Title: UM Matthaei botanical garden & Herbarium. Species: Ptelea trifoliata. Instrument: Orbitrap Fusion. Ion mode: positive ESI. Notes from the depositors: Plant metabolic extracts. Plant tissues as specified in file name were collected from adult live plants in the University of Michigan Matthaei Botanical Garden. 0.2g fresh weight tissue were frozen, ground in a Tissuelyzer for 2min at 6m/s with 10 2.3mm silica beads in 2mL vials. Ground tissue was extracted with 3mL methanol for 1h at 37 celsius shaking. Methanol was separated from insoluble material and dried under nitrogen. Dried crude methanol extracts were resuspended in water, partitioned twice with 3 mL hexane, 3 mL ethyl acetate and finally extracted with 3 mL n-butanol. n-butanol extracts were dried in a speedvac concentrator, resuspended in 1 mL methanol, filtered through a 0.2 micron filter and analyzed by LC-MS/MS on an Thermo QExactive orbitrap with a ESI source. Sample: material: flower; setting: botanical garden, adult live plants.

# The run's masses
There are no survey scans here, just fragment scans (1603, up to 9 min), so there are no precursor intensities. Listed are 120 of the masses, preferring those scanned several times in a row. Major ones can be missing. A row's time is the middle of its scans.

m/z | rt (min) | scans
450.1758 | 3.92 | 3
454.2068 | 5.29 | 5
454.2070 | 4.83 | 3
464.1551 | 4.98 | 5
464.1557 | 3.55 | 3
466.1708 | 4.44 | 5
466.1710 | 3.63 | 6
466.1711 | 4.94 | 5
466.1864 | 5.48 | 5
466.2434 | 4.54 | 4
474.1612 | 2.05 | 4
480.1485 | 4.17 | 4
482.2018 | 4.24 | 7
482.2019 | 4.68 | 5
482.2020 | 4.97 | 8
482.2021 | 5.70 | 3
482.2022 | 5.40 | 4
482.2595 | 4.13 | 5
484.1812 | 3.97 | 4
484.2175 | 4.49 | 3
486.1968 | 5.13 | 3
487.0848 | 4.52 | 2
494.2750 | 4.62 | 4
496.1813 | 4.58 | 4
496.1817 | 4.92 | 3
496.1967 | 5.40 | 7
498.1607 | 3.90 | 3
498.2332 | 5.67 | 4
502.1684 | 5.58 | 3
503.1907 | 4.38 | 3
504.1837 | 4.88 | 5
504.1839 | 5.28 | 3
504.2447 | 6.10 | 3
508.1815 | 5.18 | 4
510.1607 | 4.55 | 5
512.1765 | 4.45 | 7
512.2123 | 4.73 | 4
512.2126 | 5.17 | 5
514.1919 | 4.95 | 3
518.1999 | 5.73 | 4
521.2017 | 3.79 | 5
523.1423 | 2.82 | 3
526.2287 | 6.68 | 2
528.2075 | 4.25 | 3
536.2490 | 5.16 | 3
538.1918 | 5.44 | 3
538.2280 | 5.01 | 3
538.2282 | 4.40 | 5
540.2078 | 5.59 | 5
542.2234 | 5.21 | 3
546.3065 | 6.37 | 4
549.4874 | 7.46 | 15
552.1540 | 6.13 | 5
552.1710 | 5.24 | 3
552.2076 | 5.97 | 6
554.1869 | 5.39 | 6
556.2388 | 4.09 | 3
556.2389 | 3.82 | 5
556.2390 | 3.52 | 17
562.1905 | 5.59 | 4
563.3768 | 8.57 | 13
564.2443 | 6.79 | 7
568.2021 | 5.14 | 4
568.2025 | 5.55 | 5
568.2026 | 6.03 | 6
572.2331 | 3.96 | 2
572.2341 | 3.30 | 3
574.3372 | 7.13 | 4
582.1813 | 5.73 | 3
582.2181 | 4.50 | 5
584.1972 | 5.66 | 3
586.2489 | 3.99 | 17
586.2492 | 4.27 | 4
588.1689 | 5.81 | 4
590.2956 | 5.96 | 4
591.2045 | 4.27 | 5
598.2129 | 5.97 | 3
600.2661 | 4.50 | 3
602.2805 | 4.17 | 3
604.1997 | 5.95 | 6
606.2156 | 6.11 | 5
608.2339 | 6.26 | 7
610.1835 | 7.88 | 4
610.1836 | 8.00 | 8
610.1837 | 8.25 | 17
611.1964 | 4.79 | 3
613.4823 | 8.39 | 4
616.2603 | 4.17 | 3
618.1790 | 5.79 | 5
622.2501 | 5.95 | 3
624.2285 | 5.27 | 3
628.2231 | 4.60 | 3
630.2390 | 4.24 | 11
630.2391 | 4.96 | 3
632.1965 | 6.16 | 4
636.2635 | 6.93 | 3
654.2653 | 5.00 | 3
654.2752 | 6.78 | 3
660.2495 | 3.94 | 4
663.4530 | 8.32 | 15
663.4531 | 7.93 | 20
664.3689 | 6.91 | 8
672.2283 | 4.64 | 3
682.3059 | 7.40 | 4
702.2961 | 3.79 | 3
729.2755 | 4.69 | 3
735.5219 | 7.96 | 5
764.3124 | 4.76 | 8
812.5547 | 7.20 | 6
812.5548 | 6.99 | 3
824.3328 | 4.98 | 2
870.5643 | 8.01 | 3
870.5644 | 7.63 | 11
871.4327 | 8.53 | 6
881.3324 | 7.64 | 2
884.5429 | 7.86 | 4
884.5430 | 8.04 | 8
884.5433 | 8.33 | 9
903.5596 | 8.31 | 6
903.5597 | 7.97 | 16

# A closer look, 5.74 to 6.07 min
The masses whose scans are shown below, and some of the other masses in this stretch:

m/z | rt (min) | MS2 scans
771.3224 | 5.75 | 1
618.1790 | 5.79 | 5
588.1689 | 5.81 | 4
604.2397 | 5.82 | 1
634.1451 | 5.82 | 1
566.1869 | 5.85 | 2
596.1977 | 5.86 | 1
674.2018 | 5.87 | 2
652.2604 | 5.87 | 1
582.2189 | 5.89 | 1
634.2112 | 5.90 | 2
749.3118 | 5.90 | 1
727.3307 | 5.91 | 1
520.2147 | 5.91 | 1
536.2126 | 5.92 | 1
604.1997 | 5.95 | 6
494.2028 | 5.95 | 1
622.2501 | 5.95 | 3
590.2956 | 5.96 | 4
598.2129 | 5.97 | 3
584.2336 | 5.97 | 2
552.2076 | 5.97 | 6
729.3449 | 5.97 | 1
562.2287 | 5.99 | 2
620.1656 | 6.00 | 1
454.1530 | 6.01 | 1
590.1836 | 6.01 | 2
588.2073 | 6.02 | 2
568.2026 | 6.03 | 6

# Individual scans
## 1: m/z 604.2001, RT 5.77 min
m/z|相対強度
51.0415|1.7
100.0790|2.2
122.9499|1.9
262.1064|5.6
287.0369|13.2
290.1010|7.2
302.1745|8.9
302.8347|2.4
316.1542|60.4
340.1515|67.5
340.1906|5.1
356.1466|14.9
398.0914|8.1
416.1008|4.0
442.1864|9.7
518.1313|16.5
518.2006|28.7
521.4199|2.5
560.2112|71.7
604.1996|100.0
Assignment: Likely formula C27H35NO13 ([M+Na]+, ion C27H35NNaO13+).
Peak formulas, by exact mass: m/z 262.1064 C14H16NO4+ | m/z 287.0369 C9H12NaO9+ | m/z 302.1745 C18H24NO3+ | m/z 316.1542 C18H22NO4+ | m/z 340.1515 C18H23NNaO4+ | m/z 340.1906 C21H26NO3+ | m/z 356.1466 C18H23NNaO5+ | m/z 442.1864 C24H28NO7+ | m/z 518.2006 C24H33NNaO10+ (C3H2O3 lost) | m/z 560.2112 C26H35NNaO11+ (CO2 lost) | m/z 604.1996 C27H35NNaO13+ precursor

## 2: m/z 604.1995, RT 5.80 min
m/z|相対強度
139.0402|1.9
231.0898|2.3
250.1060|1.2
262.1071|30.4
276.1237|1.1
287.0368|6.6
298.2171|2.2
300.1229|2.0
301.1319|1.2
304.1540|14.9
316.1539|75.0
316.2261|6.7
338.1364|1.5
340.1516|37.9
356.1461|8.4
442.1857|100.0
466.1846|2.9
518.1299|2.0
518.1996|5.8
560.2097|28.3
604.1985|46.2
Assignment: Likely formula C27H35NO13 ([M+Na]+, ion C27H35NNaO13+).
Peak formulas, by exact mass: m/z 262.1071 C14H16NO4+ | m/z 287.0368 C9H12NaO9+ | m/z 304.1540 C17H22NO4+ | m/z 316.1539 C18H22NO4+ | m/z 340.1516 C18H23NNaO4+ | m/z 356.1461 C18H23NNaO5+ | m/z 518.1996 C24H33NNaO10+ (C3H2O3 lost) | m/z 560.2097 C26H35NNaO11+ (CO2 lost) | m/z 604.1985 C27H35NNaO13+ precursor

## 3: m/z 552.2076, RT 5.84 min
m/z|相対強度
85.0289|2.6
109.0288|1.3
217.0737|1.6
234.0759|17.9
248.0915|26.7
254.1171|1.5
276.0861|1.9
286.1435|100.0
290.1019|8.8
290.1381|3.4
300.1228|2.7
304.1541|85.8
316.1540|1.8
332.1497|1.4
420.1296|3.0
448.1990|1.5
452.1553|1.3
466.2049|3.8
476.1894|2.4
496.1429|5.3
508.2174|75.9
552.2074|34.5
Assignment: Likely formula C26H33NO12 ([M+H]+, ion C26H34NO12+).
Peak formulas, by exact mass: m/z 234.0759 C12H12NO4+ | m/z 248.0915 C13H14NO4+ | m/z 286.1435 C17H20NO3+ | m/z 290.1019 C15H16NO5+ | m/z 304.1541 C17H22NO4+ | m/z 496.1429 C22H26NO12+ (C4H8 lost) | m/z 508.2174 C25H34NO10+ (CO2 lost) | m/z 552.2074 C26H34NO12+ precursor

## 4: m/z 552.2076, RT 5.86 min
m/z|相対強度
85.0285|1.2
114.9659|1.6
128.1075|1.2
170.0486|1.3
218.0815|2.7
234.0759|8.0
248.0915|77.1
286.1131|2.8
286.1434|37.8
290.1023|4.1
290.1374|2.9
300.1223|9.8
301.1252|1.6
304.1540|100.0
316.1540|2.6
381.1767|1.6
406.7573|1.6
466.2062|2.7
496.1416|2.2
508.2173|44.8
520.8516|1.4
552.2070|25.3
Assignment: Likely formula C26H33NO12 ([M+H]+, ion C26H34NO12+).
Peak formulas, by exact mass: m/z 234.0759 C12H12NO4+ | m/z 248.0915 C13H14NO4+ | m/z 286.1434 C17H20NO3+ | m/z 290.1023 C15H16NO5+ | m/z 300.1223 C17H18NO4+ | m/z 304.1540 C17H22NO4+ | m/z 508.2173 C25H34NO10+ (CO2 lost) | m/z 552.2070 C26H34NO12+ precursor

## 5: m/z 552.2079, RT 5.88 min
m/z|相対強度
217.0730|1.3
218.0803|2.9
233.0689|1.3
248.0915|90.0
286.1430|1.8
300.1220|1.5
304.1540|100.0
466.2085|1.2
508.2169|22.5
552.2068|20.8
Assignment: Likely formula C26H33NO12 ([M+H]+, ion C26H34NO12+).
Peak formulas, by exact mass: m/z 248.0915 C13H14NO4+ | m/z 304.1540 C17H22NO4+ | m/z 508.2169 C25H34NO10+ (CO2 lost) | m/z 552.2068 C26H34NO12+ precursor

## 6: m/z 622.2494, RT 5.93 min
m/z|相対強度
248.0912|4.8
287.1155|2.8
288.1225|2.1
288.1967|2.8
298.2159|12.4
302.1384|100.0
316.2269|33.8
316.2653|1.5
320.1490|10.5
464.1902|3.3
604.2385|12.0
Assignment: Ion formula probably C30H40NO13+. Another ion of the same compound would help confirm this.
Peak formulas, by exact mass: m/z 248.0912 C13H14NO4+ | m/z 298.2159 C20H28NO+ | m/z 302.1384 C17H20NO4+ | m/z 316.2269 C20H30NO2+ | m/z 320.1490 C17H22NO5+ | m/z 604.2385 C30H38NO12+ (H2O lost)

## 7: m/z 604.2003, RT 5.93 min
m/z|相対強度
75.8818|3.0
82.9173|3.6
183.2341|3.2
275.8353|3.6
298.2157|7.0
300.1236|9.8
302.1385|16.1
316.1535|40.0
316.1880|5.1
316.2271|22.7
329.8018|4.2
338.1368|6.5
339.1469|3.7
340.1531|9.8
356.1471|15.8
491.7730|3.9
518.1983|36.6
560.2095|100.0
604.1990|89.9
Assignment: Likely formula C27H35NO13 ([M+Na]+, ion C27H35NNaO13+).
Peak formulas, by exact mass: m/z 300.1236 C17H18NO4+ | m/z 302.1385 C17H20NO4+ | m/z 316.1880 C17H27NNaO3+ | m/z 316.2271 C20H30NO2+ | m/z 338.1368 C18H21NNaO4+ | m/z 356.1471 C18H23NNaO5+ | m/z 518.1983 C24H33NNaO10+ (C3H2O3 lost) | m/z 560.2095 C26H35NNaO11+ (CO2 lost) | m/z 604.1990 C27H35NNaO13+ precursor

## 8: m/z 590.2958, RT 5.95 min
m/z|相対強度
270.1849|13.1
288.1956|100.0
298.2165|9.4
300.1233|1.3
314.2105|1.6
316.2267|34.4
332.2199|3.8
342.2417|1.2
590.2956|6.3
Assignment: Candidate ion formulas, none certain: C31H44NO10+, score 0.75. Under C31H44NO10+: assigned product ions: 316.2267 C20H30NO2+, 298.2165 C20H28NO+, 288.1956 C18H26NO2+, 270.1849 C18H24NO+. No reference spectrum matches.

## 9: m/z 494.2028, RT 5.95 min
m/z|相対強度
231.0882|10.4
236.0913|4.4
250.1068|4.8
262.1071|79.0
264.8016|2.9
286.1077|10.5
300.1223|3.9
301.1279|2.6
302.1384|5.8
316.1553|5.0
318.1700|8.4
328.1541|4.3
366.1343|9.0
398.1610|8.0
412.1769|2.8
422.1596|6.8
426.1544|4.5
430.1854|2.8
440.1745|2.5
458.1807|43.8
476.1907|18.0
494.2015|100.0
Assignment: Likely formula C24H31NO10 ([M+H]+, ion C24H32NO10+).
Peak formulas, by exact mass: m/z 231.0882 C13H13NO3+• | m/z 236.0913 C12H14NO4+ | m/z 250.1068 C13H16NO4+ | m/z 262.1071 C14H16NO4+ | m/z 286.1077 C16H16NO4+ | m/z 300.1223 C17H18NO4+ | m/z 302.1384 C17H20NO4+ | m/z 316.1553 C18H22NO4+ | m/z 318.1700 C18H24NO4+ | m/z 328.1541 C19H22NO4+ | m/z 366.1343 C21H20NO5+ | m/z 398.1610 C22H24NO6+ | m/z 422.1596 C24H24NO6+ | m/z 426.1544 C23H24NO7+ | m/z 458.1807 C24H28NO8+ (2 H2O lost) | m/z 476.1907 C24H30NO9+ (H2O lost) | m/z 494.2015 C24H32NO10+ precursor

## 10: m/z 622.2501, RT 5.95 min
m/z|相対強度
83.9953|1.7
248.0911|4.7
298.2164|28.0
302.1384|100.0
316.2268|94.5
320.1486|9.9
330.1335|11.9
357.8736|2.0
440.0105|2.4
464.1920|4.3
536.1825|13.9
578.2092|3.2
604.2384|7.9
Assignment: No confident formula. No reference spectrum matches.

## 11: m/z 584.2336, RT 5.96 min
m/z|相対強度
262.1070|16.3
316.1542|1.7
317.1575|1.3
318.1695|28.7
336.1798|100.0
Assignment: Likely formula C27H37NO13 ([M+H]+, ion C27H38NO13+). Class: Quinolines and derivatives.
Peak formulas, by exact mass: m/z 262.1070 C14H16NO4+ | m/z 318.1695 C18H24NO4+ | m/z 336.1798 C18H26NO5+
Candidates for C27H37NO13 [M+H]+, with the chance of each: COc1ccc2c(OC)c(CC(OC3OC(COC(=O)CC(=O)O)C(O)C(O)C3O)C(C)C)c(=O)n(C)c2c1OC (in silico), p=15% | other, p=85%

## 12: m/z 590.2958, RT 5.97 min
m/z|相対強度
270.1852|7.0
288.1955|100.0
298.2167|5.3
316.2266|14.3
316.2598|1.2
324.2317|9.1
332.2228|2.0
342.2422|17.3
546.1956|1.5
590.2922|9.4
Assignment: Candidate ion formulas, none certain: C31H44NO10+, score 0.73. Under C31H44NO10+: peaks explained: 342.2422 C22H32NO2+, 324.2317 C22H30NO+, 316.2266 C20H30NO2+, 298.2167 C20H28NO+, 288.1955 C18H26NO2+, 270.1852 C18H24NO+. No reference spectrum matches.

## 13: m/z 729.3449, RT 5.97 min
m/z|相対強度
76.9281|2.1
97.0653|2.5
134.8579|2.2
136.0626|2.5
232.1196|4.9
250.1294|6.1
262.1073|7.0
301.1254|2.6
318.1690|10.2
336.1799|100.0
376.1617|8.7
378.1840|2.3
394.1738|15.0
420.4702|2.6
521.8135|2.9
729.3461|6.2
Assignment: Candidate ion formulas, none certain: C34H53N2O15+, score 0.11. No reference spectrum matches.

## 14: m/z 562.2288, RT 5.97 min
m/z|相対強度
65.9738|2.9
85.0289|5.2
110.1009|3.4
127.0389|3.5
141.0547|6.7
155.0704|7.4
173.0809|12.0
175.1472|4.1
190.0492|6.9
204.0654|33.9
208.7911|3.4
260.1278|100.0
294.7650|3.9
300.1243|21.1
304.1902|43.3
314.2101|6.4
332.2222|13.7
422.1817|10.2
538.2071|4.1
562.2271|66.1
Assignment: Ion formula probably C28H36NO11+. This scan alone may not settle the call.
Peak formulas, by exact mass: m/z 85.0289 C4H5O2+ | m/z 141.0547 C7H9O3+ | m/z 155.0704 C8H11O3+ | m/z 173.0809 C8H13O4+ | m/z 175.1472 C13H19+ | m/z 190.0492 C10H8NO3+ | m/z 204.0654 C11H10NO3+ | m/z 260.1278 C15H18NO3+ | m/z 300.1243 C17H18NO4+ | m/z 304.1902 C18H26NO3+ | m/z 314.2101 C20H28NO2+ | m/z 332.2222 C20H30NO3+ | m/z 422.1817 C21H28NO8+ | m/z 562.2271 C28H36NO11+ precursor

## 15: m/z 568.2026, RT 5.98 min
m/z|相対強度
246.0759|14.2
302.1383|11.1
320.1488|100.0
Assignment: Ion formula probably C26H34NO13+.
Peak formulas, by exact mass: m/z 246.0759 C13H12NO4+ | m/z 302.1383 C17H20NO4+ | m/z 320.1488 C17H22NO5+

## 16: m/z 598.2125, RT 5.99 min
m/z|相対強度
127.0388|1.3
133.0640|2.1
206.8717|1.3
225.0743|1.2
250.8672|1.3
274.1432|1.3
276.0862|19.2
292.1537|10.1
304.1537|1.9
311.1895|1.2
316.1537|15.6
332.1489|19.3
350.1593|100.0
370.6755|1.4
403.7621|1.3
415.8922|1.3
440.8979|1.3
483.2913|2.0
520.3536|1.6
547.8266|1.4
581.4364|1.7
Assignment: The ion is C27H36NO14+.
Peak formulas, by exact mass: m/z 276.0862 C14H14NO5+ | m/z 292.1537 C16H22NO4+ | m/z 316.1537 C18H22NO4+ | m/z 332.1489 C18H22NO5+ | m/z 350.1593 C18H24NO6+

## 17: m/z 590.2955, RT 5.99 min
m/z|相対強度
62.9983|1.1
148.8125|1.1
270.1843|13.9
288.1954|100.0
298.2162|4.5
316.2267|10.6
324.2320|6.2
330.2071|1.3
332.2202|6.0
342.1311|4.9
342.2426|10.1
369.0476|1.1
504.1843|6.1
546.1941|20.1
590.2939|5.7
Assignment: Candidate ion formulas, none certain: C31H44NO10+, score 0.59. Under C31H44NO10+: fragment formulas: 504.1843 C25H30NO10+, 342.2426 C22H32NO2+, 324.2320 C22H30NO+, 316.2267 C20H30NO2+, 298.2162 C20H28NO+, 288.1954 C18H26NO2+, 270.1843 C18H24NO+. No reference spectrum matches.

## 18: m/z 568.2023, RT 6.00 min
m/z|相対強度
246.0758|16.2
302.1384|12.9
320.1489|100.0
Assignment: Ion formula probably C26H34NO13+.
Peak formulas, by exact mass: m/z 246.0758 C13H12NO4+ | m/z 302.1384 C17H20NO4+ | m/z 320.1489 C17H22NO5+

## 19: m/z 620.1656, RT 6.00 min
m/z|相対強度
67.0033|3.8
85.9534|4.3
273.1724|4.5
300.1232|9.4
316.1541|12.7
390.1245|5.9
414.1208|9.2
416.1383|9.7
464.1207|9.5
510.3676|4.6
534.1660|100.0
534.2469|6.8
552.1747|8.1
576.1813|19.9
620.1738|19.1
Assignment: Mass differences fit C3H2O3 to 534.1660. Candidate ion formulas, none certain: C25H36NO13P2+, score 0.11. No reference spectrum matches.

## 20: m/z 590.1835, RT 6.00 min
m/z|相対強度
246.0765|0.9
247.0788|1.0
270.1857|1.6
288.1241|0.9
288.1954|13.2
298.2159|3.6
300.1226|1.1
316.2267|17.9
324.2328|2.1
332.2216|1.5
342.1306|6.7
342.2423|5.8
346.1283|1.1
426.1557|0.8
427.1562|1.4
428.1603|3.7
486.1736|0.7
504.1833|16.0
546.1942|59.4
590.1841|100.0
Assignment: Ion formula probably C26H33NNaO13+. Another ion of the same compound would help confirm this.
Peak formulas, by exact mass: m/z 288.1954 C18H26NO2+ | m/z 298.2159 C20H28NO+ | m/z 316.2267 C20H30NO2+ | m/z 342.1306 C17H21NNaO5+ | m/z 504.1833 C23H31NNaO10+ (C3H2O3 lost) | m/z 546.1942 C25H33NNaO11+ (CO2 lost) | m/z 590.1841 C26H33NNaO13+ precursor

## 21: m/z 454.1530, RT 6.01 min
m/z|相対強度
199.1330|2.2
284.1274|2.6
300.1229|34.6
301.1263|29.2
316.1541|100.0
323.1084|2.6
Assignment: Candidate ion formulas, none certain: C21H28NO8S+, score 0.82. Under C21H28NO8S+: assigned product ions: 316.1541 C18H22NO4+, 301.1263 C18H21O2S+, 300.1229 C17H18NO4+. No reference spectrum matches.

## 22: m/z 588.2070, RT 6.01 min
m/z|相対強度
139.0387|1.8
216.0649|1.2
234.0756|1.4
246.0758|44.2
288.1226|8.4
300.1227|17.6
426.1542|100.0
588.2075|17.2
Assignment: Mass differences fit C6H10O5 to 426.1542. Candidate ion formulas, none certain: C29H34NO12+, score 0.74. Under C29H34NO12+: peaks explained: 426.1542 C23H24NO7+, 300.1227 C17H18NO4+, 288.1226 C16H18NO4+, 246.0758 C13H12NO4+. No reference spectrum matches.

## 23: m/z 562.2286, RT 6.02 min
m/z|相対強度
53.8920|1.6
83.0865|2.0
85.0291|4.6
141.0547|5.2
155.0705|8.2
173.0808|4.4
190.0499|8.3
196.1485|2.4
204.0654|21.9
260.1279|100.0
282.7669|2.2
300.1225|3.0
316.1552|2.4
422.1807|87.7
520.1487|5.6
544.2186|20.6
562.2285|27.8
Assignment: The ion is C28H36NO11+. This scan alone may not settle the call.
Peak formulas, by exact mass: m/z 85.0291 C4H5O2+ | m/z 141.0547 C7H9O3+ | m/z 155.0705 C8H11O3+ | m/z 173.0808 C8H13O4+ | m/z 190.0499 C10H8NO3+ | m/z 204.0654 C11H10NO3+ | m/z 260.1279 C15H18NO3+ | m/z 422.1807 C21H28NO8+ | m/z 544.2186 C28H34NO10+ (H2O lost) | m/z 562.2285 C28H36NO11+ precursor

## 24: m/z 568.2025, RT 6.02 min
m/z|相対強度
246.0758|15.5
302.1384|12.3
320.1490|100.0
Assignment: Ion formula probably C26H34NO13+.
Peak formulas, by exact mass: m/z 246.0758 C13H12NO4+ | m/z 302.1384 C17H20NO4+ | m/z 320.1490 C17H22NO5+

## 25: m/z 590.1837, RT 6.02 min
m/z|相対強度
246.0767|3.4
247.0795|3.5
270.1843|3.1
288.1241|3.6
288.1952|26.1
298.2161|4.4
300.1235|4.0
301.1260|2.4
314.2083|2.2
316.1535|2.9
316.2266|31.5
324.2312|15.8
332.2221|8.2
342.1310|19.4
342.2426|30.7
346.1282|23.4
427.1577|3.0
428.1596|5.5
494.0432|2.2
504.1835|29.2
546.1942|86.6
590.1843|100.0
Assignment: Ion formula probably C26H33NNaO13+. Another ion of the same compound would help confirm this.
Peak formulas, by exact mass: m/z 288.1241 C16H18NO4+ | m/z 288.1952 C18H26NO2+ | m/z 298.2161 C20H28NO+ | m/z 300.1235 C17H18NO4+ | m/z 316.2266 C20H30NO2+ | m/z 332.2221 C20H30NO3+ | m/z 342.1310 C17H21NNaO5+ | m/z 346.1282 C18H20NO6+ | m/z 504.1835 C23H31NNaO10+ (C3H2O3 lost) | m/z 546.1942 C25H33NNaO11+ (CO2 lost) | m/z 590.1843 C26H33NNaO13+ precursor

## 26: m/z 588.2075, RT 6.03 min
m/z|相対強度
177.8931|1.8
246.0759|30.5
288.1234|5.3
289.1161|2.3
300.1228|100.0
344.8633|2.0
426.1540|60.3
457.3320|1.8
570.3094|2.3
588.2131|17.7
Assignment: Mass differences fit C6H10O5 to 426.1540. Candidate ion formulas, none certain: C29H34NO12+, score 0.70. Under C29H34NO12+: peaks explained: 426.1540 C23H24NO7+, 300.1228 C17H18NO4+, 288.1234 C16H18NO4+, 246.0759 C13H12NO4+. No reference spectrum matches.

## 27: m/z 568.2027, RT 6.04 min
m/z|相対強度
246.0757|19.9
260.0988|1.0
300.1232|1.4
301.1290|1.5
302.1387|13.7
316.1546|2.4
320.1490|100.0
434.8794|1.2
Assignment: Ion formula probably C26H34NO13+.
Peak formulas, by exact mass: m/z 246.0757 C13H12NO4+ | m/z 302.1387 C17H20NO4+ | m/z 320.1490 C17H22NO5+

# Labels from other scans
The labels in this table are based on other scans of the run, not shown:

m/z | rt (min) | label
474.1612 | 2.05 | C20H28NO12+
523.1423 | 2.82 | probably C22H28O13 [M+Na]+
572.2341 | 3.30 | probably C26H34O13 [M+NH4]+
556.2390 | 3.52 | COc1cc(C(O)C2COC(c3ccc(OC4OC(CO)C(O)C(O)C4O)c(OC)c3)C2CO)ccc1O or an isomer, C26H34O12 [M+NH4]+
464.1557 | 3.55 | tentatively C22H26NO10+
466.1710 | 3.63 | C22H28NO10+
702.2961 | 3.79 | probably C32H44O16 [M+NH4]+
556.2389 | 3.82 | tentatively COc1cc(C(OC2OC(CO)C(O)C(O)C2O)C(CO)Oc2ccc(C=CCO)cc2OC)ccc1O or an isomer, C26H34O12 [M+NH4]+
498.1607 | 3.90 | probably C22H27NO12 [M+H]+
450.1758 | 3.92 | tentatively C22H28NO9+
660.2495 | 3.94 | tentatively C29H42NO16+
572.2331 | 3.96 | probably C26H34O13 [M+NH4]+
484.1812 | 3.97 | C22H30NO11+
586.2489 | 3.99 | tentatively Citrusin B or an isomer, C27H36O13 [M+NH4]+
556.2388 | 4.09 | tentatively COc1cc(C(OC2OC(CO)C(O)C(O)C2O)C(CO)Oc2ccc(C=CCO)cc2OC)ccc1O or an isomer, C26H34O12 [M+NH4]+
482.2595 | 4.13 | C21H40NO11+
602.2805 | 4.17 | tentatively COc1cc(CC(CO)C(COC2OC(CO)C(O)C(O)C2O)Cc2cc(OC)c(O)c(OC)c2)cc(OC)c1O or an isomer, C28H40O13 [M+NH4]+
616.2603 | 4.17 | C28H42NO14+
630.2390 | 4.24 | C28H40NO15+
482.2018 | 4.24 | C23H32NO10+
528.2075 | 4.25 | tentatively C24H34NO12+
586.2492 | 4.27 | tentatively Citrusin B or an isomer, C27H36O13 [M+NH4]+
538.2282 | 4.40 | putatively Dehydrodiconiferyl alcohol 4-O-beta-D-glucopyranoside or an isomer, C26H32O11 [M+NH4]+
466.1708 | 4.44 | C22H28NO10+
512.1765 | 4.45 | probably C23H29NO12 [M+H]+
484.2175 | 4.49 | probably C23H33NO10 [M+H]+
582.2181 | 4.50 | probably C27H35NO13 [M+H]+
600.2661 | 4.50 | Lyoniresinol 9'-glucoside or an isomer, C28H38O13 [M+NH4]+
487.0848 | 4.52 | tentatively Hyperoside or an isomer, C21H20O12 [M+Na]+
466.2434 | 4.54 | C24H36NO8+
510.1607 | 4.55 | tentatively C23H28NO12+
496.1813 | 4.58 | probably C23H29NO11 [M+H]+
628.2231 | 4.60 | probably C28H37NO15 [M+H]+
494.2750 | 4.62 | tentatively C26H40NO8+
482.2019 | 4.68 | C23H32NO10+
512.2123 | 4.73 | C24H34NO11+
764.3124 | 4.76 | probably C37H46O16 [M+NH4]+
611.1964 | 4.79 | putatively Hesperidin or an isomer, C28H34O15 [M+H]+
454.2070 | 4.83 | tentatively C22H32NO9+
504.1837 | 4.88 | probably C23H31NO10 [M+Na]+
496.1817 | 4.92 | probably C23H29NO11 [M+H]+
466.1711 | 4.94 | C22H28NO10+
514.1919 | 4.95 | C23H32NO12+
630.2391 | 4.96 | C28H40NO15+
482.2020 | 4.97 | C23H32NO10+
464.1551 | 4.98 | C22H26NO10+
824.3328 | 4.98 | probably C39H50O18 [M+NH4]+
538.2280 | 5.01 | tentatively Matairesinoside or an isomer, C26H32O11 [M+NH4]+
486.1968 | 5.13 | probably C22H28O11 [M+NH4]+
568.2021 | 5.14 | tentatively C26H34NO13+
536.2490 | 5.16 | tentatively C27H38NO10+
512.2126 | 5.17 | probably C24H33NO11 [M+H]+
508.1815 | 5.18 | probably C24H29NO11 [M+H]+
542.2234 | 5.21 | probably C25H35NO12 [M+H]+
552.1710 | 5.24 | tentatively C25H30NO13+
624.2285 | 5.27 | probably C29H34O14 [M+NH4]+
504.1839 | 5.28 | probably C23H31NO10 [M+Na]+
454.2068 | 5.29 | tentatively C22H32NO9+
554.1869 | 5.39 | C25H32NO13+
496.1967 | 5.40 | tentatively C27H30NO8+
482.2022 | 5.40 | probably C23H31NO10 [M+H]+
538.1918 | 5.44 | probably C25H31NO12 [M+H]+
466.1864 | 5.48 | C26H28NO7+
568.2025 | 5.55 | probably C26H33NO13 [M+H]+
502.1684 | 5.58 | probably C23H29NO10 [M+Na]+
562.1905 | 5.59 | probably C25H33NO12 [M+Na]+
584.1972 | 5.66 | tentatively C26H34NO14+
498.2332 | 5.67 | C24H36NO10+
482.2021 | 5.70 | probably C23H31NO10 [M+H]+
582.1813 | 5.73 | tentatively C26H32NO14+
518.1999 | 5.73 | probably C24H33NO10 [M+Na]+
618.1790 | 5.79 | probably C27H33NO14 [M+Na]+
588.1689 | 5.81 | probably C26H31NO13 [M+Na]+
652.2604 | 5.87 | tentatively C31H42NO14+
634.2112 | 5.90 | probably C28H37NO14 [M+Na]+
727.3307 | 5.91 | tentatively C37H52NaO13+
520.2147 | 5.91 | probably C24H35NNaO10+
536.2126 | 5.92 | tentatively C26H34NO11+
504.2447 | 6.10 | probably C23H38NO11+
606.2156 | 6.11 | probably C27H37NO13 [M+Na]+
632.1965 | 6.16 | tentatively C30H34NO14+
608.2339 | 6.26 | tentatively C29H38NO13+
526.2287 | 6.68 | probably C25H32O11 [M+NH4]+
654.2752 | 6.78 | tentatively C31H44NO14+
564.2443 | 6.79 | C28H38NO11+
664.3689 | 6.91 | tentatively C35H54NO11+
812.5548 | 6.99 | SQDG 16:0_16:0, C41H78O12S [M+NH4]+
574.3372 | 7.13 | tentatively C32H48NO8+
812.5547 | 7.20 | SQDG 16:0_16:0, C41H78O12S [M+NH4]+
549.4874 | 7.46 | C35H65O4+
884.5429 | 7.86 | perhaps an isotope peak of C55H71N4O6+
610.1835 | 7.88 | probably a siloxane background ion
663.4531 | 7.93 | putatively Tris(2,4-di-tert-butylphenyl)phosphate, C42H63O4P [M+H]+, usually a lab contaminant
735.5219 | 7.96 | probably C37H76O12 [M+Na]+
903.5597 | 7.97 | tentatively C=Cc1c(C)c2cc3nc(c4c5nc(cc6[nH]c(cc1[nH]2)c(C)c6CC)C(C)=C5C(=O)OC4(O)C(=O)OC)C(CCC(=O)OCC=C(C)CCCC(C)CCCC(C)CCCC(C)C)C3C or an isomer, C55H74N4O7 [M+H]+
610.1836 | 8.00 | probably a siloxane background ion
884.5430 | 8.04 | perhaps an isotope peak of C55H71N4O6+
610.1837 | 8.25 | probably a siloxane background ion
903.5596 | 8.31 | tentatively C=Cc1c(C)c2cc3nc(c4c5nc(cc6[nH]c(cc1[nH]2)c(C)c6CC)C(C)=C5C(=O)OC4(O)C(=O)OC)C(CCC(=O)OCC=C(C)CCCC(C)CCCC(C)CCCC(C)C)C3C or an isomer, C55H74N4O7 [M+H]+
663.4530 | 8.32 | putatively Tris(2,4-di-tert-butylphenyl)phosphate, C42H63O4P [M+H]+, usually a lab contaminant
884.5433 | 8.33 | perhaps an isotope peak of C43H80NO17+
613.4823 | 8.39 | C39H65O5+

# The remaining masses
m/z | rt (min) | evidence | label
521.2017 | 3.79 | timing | probably [M+H-H2O]+ of the molecule that gives 556.2389 (C26H34O12)
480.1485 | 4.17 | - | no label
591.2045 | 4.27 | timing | probably [M+Na]+ of the molecule that gives 586.2492 (tentatively Citrusin B or an isomer)
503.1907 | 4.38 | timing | probably [M+H-H2O]+ of the molecule that gives 538.2282 (C26H32O11)
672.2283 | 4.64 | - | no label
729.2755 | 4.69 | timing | probably [M+H-H2O]+ of the molecule that gives 764.3124 (C37H46O16)
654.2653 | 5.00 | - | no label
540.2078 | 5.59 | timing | probably [M+H]+ of the molecule that gives 562.1905 (C25H33NO12)
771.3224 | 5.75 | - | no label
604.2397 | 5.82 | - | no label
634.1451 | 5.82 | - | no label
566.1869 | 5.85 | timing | probably [M+H]+ of the molecule that gives 588.1689 (C26H31NO13)
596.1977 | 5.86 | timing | probably [M+H]+ of the molecule that gives 618.1790 (C27H33NO14)
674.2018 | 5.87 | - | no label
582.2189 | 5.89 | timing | probably [M+H]+ of the molecule that gives 604.1997 (C27H35NO13)
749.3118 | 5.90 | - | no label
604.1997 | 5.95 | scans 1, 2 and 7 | probably C27H35NO13 [M+Na]+
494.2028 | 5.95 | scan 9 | probably C24H31NO10 [M+H]+
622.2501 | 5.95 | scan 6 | tentatively C30H40NO13+
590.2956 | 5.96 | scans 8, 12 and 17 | no label
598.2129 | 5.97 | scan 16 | C27H36NO14+
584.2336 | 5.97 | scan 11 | probably C27H37NO13 [M+H]+
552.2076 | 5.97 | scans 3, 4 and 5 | probably C26H33NO12 [M+H]+
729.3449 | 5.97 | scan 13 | no label
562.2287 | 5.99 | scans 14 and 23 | tentatively C28H36NO11+
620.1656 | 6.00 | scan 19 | no label
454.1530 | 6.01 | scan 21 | no label
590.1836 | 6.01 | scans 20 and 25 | tentatively C26H33NNaO13+
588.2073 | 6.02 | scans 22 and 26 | no label
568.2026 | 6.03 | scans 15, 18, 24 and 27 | tentatively C26H34NO13+
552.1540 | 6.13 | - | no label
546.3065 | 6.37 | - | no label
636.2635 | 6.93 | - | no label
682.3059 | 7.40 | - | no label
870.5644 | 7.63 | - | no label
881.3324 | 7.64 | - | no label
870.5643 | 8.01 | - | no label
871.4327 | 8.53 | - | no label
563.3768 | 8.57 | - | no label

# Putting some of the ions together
- At 3.82 min, 2 masses probably come from one molecule, tentatively COc1cc(C(OC2OC(CO)C(O)C(O)C2O)C(CO)Oc2ccc(C=CCO)cc2OC)ccc1O or an isomer (C26H34O12): 556.2389 [M+NH4]+ and 521.2017 [M+H-H2O]+.
- At 4.27 min, 2 masses probably come from one molecule, tentatively Citrusin B or an isomer (C27H36O13): 586.2492 [M+NH4]+ and 591.2045 [M+Na]+.
- At 4.40 min, 2 masses probably come from one molecule, putatively Dehydrodiconiferyl alcohol 4-O-beta-D-glucopyranoside or an isomer (C26H32O11): 538.2282 [M+NH4]+ and 503.1907 [M+H-H2O]+.
- At 4.76 min, 2 masses probably come from one molecule, C37H46O16: 764.3124 [M+NH4]+ and 729.2755 [M+H-H2O]+.
- At 5.59 min, 2 masses probably come from one molecule, C25H33NO12: 562.1905 [M+Na]+ and 540.2078 [M+H]+.
- At 5.79 min, 2 masses probably come from one molecule, C27H33NO14: 618.1790 [M+Na]+ and 596.1977 [M+H]+.
- At 5.81 min, 2 masses probably come from one molecule, C26H31NO13: 588.1689 [M+Na]+ and 566.1869 [M+H]+.
- At 5.95 min, 2 masses probably come from one molecule, C27H35NO13: 604.1997 [M+Na]+ and 582.2189 [M+H]+.